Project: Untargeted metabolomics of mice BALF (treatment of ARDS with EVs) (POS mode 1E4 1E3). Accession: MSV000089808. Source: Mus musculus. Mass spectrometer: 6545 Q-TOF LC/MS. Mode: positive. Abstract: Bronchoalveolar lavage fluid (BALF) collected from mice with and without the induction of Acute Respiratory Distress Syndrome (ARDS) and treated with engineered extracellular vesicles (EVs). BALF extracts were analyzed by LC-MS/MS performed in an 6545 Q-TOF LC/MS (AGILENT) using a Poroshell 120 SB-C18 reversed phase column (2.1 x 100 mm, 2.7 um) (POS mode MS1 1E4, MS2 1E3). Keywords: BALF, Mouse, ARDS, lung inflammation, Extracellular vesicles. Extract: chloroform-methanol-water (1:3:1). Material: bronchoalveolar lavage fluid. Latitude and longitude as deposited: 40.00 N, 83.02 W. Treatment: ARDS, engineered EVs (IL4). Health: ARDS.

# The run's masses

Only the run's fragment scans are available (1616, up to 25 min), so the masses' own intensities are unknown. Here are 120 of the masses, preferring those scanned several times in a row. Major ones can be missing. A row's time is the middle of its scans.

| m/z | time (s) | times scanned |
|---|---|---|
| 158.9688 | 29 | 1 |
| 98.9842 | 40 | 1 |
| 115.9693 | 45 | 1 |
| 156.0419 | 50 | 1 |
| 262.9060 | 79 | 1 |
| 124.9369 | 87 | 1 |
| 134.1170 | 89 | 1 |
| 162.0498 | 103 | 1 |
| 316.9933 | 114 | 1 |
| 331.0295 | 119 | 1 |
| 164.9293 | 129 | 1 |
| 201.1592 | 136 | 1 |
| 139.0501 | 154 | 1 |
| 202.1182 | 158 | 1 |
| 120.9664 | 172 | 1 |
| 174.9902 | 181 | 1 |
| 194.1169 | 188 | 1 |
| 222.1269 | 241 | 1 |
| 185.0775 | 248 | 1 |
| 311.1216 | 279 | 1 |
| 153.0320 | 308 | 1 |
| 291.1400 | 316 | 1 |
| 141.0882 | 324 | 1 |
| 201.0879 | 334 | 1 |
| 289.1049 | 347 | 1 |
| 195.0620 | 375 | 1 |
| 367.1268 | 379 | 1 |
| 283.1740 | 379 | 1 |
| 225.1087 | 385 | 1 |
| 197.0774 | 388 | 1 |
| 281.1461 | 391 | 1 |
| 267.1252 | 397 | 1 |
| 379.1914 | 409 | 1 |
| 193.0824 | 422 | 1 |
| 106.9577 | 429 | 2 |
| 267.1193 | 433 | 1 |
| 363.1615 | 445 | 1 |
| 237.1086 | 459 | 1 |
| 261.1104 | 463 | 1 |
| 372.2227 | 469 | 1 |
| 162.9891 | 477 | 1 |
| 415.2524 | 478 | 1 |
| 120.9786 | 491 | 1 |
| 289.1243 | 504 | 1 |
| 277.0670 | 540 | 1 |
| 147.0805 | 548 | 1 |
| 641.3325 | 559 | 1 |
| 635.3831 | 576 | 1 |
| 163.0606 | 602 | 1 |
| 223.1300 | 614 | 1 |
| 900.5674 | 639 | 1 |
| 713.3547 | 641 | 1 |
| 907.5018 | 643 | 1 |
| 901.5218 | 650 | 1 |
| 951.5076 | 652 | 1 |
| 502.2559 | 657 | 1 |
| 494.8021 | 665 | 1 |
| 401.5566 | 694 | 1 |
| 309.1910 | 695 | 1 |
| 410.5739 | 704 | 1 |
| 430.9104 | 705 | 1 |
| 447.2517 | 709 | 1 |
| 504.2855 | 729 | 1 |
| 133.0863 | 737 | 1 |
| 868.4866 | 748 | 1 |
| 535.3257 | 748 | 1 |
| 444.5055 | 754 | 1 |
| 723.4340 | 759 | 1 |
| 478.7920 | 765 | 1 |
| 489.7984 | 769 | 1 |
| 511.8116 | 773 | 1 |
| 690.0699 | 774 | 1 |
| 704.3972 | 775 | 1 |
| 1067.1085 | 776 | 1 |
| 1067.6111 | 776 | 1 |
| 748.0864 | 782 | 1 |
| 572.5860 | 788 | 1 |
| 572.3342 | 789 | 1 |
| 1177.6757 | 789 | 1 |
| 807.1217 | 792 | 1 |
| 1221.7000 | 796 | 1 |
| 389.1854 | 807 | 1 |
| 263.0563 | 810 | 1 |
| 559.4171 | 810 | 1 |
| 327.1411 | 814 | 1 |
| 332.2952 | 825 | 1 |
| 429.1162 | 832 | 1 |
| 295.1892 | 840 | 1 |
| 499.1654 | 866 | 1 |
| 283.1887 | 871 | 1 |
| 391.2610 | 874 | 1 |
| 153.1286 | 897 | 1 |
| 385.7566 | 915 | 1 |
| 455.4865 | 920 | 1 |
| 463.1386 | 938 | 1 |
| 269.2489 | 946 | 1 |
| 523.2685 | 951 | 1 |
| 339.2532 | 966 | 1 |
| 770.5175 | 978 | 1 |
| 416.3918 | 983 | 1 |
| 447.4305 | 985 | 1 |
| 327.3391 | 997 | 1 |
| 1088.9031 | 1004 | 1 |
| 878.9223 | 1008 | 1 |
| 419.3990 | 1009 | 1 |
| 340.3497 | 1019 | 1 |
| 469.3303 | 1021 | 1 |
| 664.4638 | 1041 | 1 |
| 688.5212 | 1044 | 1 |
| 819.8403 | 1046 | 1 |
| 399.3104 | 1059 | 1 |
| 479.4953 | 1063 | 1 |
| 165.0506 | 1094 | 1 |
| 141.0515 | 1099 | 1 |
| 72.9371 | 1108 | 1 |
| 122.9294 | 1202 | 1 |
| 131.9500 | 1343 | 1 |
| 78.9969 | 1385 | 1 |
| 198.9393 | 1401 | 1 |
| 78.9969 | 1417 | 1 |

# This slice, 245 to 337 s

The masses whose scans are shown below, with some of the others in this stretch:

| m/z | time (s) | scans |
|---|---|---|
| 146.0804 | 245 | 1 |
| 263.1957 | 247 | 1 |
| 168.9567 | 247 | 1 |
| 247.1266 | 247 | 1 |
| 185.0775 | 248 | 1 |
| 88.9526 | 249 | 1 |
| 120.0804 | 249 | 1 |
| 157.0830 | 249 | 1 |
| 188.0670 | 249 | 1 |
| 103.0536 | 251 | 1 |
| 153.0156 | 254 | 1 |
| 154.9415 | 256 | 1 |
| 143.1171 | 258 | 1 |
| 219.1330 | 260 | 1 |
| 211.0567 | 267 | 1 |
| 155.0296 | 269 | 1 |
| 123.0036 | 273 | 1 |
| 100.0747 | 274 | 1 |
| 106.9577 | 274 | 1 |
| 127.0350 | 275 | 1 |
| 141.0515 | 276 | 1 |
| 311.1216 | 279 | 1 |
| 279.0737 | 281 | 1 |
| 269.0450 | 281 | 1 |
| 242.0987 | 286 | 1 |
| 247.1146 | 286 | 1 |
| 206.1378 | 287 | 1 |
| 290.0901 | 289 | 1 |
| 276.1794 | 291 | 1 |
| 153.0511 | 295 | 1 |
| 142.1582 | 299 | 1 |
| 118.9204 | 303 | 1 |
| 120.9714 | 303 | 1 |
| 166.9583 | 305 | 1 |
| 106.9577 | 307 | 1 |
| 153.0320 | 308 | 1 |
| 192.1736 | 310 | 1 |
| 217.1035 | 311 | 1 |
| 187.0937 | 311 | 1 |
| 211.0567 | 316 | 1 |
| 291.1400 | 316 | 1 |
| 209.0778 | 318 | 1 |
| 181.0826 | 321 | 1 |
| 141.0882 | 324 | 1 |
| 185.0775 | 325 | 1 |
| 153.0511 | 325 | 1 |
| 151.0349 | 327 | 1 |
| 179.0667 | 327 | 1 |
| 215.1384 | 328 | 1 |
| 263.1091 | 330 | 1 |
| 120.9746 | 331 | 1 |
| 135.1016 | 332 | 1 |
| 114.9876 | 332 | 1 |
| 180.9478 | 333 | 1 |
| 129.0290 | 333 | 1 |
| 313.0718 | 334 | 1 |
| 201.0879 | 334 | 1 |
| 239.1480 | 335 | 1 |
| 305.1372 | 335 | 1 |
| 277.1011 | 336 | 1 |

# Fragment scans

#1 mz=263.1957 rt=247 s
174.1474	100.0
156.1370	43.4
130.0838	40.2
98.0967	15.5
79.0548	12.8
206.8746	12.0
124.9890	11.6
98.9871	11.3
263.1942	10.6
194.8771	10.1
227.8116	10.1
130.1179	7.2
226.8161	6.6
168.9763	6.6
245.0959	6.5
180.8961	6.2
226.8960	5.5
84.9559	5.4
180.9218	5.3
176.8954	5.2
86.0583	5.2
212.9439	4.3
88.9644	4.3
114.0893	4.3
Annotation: Tentative composition C12H27N2O4+. A better scan would help confirm this. Confidence 0.72.
Ranked candidates for C12H26N2O4 [M+H]+:
- 1,4,10,13-Tetraoxa-7,16-diazacyclooctadecane, C1COCCOCCNCCOCCOCCN1 19%
- none of these 81%
Annotated peaks:
- 263.1942 C12H27N2O4+ (precursor)
- 174.1474 C9H20NO2+ (C3H7NO2 lost)
- 156.1370 C9H18NO+ (C3H9NO3 lost)
- 98.0967 C6H12N+ (C6H15NO4 lost)
- 79.0548 C6H7+

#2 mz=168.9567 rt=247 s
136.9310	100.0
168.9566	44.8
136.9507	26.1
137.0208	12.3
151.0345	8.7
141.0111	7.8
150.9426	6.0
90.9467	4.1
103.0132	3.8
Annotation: Likely inorganic or metal-containing ion. Confidence 0.80.

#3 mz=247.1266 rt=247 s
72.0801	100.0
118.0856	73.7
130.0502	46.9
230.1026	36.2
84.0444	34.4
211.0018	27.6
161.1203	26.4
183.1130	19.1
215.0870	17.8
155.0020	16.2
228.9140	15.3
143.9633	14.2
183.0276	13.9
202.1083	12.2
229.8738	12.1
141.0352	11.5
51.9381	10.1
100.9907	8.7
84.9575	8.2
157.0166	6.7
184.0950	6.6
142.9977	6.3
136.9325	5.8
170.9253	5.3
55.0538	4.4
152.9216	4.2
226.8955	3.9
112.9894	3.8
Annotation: C10H19N2O5+; most likely C10H18N2O5 as [M+H]+. No structure assigned. Confidence 0.86. Class: Carboxylic acids and derivatives.
Annotated peaks:
- 230.1026 C10H16NO5+ (NH3 lost)
- 202.1083 C9H16NO4+ (CH3NO lost)
- 184.0950 C9H14NO3+ (CH5NO2 lost)
- 183.1130 C9H15N2O2+ (CH2O2 + H2O lost)
- 130.0502 C5H8NO3+ (C5H11NO2 lost)
- 118.0856 C5H12NO2+ (C5H7NO3 lost)
- 84.0444 C4H6NO+ (C6H13NO4 lost)
- 72.0801 C4H10N+ (C6H9NO5 lost)
- 55.0538 C4H7+ (C6H12N2O5 lost)

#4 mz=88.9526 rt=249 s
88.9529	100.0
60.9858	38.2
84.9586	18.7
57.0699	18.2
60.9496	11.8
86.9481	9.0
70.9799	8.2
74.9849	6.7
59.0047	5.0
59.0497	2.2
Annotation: Likely inorganic or metal-containing ion. Confidence 0.80.

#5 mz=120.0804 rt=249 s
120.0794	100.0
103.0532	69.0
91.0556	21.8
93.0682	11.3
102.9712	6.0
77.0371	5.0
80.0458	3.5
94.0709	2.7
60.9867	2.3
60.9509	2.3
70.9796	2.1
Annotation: Ion formula C8H10N+; adduct and structure open. A better scan would help confirm this. Confidence 0.94.
Annotated peaks:
- 120.0794 C8H10N+ (precursor)
- 103.0532 C8H7+ (NH3 lost)

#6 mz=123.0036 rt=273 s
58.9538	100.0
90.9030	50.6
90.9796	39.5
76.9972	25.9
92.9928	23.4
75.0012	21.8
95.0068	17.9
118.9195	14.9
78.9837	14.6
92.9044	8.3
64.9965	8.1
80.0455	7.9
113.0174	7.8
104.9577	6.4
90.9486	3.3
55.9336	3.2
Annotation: Likely inorganic or metal-containing ion. A better scan would help confirm this. Confidence 0.66.

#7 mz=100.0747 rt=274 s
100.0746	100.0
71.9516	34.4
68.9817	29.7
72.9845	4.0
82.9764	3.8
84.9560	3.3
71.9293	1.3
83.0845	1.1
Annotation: Tentative composition C5H10NO+. A better scan would help confirm this.

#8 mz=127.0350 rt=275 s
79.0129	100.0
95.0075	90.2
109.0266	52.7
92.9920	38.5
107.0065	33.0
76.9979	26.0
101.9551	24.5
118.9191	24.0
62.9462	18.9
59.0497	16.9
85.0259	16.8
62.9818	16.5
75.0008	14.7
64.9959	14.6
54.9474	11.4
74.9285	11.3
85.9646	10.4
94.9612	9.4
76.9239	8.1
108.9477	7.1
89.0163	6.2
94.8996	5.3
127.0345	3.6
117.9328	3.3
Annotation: Likely magnesium adduct ion: MgC3H7N2O2+. Confidence 0.71.

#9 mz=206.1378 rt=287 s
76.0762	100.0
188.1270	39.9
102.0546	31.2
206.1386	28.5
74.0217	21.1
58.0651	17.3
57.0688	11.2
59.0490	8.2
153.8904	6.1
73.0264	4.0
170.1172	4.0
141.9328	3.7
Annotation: Dexpanthenol, C9H19NO4, [M+H]+, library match (level 2). SMILES CC(C)(CO)C(O)C(=O)NCCCO No standard was run, so an isomer is possible.
Annotated peaks:
- 206.1386 C9H20NO4+ (precursor)
- 188.1270 C9H18NO3+ (H2O lost)
- 170.1172 C9H16NO2+ (2 H2O lost)
- 102.0546 C4H8NO2+ from *C(=O)NCCCO
- 76.0762 C3H10NO+ (C6H10O3 lost)
- 59.0490 C3H7O+ (C6H13NO3 lost)
- 58.0651 C3H8N+ (C6H12O4 lost)
- 57.0688 C4H9+ (C5H11NO4 lost)

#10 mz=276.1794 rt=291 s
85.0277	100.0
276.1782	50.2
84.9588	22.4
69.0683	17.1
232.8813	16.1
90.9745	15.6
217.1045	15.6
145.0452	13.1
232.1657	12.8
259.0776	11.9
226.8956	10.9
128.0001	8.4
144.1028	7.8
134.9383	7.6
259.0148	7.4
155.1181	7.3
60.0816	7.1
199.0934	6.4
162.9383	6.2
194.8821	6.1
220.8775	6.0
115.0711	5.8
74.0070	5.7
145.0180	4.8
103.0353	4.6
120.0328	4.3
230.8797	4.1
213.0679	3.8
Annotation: Fragments are those of a acylcarnitine. Mass fits CAR 6:0;O, C13H25NO5, as [M+H]+. Only the carbons, unsaturation and extra oxygens of the chain are known.
Annotated peaks:
- 276.1782 C13H26NO5+ (precursor)
- 85.0277 C4H5O2+ (C9H21NO3 lost)
- 60.0816 C3H10N+

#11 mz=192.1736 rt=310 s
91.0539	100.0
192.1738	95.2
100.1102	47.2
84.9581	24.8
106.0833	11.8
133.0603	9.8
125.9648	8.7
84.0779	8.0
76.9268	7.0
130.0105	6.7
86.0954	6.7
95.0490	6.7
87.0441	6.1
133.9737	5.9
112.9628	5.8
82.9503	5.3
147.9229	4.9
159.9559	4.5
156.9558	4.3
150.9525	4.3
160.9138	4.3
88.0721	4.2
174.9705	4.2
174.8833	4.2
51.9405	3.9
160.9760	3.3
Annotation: Ion formula C13H22N+; adduct and structure open. Confidence 0.99.
Annotated peaks:
- 192.1738 C13H22N+ (precursor)
- 91.0539 C7H7+ (C6H15N lost)
- 86.0954 C5H12N+ (C8H10 lost)

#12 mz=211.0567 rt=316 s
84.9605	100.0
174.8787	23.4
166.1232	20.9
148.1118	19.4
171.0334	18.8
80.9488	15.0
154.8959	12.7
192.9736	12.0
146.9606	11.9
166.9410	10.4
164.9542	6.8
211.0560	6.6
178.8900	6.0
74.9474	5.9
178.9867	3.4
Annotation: Formula: undetermined. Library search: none.

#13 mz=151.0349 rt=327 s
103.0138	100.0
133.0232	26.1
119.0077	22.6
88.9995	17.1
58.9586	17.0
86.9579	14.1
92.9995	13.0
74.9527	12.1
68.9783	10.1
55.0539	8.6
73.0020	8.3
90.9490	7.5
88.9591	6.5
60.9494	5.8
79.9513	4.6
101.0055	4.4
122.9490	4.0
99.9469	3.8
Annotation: Precursor loses CH4O to 119.0077. Candidate ion formulas, none certain: C3H7N2O5+ 0.50. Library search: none.

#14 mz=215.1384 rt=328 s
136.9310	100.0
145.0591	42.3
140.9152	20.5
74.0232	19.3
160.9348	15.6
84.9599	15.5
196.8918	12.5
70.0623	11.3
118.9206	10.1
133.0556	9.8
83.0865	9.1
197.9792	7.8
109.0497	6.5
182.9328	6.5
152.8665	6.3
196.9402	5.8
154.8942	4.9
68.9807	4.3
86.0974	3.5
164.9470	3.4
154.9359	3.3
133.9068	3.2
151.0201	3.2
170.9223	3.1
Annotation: Tentative composition C10H19N2O3+. The call may need more than this one scan. Much of the strong signal is not assigned to this ion.

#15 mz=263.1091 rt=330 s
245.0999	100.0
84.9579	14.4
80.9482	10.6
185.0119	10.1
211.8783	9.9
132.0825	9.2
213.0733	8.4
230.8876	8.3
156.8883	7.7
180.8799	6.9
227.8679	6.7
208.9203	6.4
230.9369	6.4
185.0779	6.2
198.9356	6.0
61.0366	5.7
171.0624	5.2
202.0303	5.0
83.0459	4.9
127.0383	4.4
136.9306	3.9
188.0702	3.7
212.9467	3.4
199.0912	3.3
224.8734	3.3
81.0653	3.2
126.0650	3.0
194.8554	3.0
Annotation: Tentative composition C9H20NaO7+. Confidence 0.66.
Annotated peaks:
- 245.0999 C9H18NaO6+ (H2O lost)
- 185.0779 C7H14NaO4+ (C2H6O3 lost)
- 171.0624 C6H12NaO4+ (C3H8O3 lost)
- 127.0383 C6H7O3+
- 83.0459 C3H8NaO+ (C6H12O6 lost)

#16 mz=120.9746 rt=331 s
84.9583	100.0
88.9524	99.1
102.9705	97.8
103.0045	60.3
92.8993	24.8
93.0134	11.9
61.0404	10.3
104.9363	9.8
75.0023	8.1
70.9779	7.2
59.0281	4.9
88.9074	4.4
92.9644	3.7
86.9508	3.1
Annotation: Likely inorganic or metal-containing ion. Confidence 0.80.

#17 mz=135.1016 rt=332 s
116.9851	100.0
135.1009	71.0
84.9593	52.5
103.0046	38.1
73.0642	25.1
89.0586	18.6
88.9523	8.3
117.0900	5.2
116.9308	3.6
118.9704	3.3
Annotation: Tentative composition C6H15O3+. Much of the strong signal is not assigned to this ion.

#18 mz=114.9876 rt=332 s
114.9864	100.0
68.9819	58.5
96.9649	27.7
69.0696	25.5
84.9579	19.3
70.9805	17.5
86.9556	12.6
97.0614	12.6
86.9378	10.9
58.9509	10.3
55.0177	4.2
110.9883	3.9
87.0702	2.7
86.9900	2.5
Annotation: Likely inorganic or metal-containing ion. A better scan would help confirm this. Confidence 0.71.

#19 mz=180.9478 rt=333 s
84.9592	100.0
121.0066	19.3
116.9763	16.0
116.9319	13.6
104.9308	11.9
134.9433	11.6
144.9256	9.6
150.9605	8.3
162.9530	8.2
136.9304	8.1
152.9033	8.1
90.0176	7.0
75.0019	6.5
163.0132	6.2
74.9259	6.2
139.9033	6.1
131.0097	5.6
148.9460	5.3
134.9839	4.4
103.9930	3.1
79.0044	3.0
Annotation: Likely inorganic or metal-containing ion. Confidence 0.80.

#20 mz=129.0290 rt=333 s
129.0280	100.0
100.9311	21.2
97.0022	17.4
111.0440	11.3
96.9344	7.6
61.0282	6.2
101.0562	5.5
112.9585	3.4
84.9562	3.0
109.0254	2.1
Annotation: Tentative composition C4H5N2O3+. A better scan would help confirm this.

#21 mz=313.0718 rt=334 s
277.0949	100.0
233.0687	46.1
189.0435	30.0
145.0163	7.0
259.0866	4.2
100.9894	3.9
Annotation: Precursor loses HCl to 277.0949. Candidate ion formulas, none certain: C17H14ClN2O2+ 0.35. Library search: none.

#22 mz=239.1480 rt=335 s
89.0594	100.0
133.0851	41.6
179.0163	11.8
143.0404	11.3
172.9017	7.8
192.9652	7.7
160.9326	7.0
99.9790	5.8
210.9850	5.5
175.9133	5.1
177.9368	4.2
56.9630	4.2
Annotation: [M+H]+ of C10H22O6; best candidate, uncertain: pentaethylene glycol, OCCOCCOCCOCCOCCO. Confidence 0.51.
Ranked candidates for C10H22O6 [M+H]+:
- pentaethylene glycol, OCCOCCOCCOCCOCCO 51%
- none of these 49%
Annotated peaks:
- 133.0851 C6H13O3+ (C4H10O3 lost)
- 89.0594 C4H9O2+ (C6H14O4 lost)

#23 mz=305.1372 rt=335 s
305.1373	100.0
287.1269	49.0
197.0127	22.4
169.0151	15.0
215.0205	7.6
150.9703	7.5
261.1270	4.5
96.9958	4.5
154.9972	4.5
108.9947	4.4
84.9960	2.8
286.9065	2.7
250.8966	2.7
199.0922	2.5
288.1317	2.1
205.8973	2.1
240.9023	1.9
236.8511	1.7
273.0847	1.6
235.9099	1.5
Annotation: Tentative composition C17H21O5+.

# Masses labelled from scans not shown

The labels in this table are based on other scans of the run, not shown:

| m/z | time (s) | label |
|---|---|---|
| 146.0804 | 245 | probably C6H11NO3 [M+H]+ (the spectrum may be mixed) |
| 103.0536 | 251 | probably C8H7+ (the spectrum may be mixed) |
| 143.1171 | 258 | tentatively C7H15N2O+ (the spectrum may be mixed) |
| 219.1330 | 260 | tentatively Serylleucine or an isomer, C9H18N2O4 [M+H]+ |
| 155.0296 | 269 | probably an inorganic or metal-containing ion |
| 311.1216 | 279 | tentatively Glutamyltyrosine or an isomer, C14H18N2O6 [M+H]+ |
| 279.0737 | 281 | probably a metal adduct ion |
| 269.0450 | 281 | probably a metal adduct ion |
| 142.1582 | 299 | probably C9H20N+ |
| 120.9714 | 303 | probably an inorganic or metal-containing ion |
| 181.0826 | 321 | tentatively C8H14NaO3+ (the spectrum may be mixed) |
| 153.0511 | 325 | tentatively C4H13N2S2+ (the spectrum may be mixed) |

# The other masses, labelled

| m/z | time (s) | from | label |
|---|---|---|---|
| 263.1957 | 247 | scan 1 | tentatively C12H27N2O4+ |
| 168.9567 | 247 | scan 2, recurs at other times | probably an inorganic or metal-containing ion (perhaps background, or a peak's tail) |
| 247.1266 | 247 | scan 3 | probably C10H18N2O5 [M+H]+ |
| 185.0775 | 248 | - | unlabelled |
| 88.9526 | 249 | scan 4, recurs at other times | probably an inorganic or metal-containing ion (perhaps background, or a peak's tail) |
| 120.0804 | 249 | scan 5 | probably C8H10N+ |
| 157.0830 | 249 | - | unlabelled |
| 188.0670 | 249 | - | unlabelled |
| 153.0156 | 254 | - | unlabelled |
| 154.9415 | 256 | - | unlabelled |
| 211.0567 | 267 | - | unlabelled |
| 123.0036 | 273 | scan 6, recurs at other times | probably an inorganic or metal-containing ion (perhaps background, or a peak's tail) |
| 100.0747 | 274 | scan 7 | tentatively C5H10NO+ |
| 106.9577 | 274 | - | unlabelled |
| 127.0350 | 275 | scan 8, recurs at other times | probably a magnesium adduct ion (perhaps background, or a peak's tail) |
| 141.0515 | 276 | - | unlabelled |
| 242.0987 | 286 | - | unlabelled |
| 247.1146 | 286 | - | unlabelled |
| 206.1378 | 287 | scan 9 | putatively Dexpanthenol, C9H19NO4 [M+H]+ |
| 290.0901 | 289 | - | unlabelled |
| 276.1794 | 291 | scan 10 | CAR 6:0;O, C13H25NO5 [M+H]+ |
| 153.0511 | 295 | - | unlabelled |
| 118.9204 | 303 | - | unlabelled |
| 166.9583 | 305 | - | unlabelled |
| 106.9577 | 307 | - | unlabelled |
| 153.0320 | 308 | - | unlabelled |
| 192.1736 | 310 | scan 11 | C13H22N+ |
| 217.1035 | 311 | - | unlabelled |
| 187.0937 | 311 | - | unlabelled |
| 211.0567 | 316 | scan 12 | unlabelled |
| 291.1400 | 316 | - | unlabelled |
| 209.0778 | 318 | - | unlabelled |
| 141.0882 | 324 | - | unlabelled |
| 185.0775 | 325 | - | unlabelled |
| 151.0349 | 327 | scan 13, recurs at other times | unlabelled (perhaps background, or a peak's tail) |
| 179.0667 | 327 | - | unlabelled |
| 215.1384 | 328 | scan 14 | tentatively C10H19N2O3+ (the spectrum may be mixed) |
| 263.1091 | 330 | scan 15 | tentatively C9H20NaO7+ |
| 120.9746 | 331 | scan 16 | probably an inorganic or metal-containing ion |
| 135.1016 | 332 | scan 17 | tentatively C6H15O3+ (the spectrum may be mixed) |
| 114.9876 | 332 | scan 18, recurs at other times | probably an inorganic or metal-containing ion (perhaps background, or a peak's tail) |
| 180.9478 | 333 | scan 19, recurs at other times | probably an inorganic or metal-containing ion (perhaps background, or a peak's tail) |
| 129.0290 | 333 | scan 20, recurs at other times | tentatively C4H5N2O3+ (perhaps background, or a peak's tail) |
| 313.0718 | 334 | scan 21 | unlabelled |
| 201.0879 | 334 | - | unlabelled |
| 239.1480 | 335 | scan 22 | tentatively pentaethylene glycol, C10H22O6 [M+H]+, usually a lab contaminant |
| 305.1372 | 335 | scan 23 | tentatively C17H21O5+ |
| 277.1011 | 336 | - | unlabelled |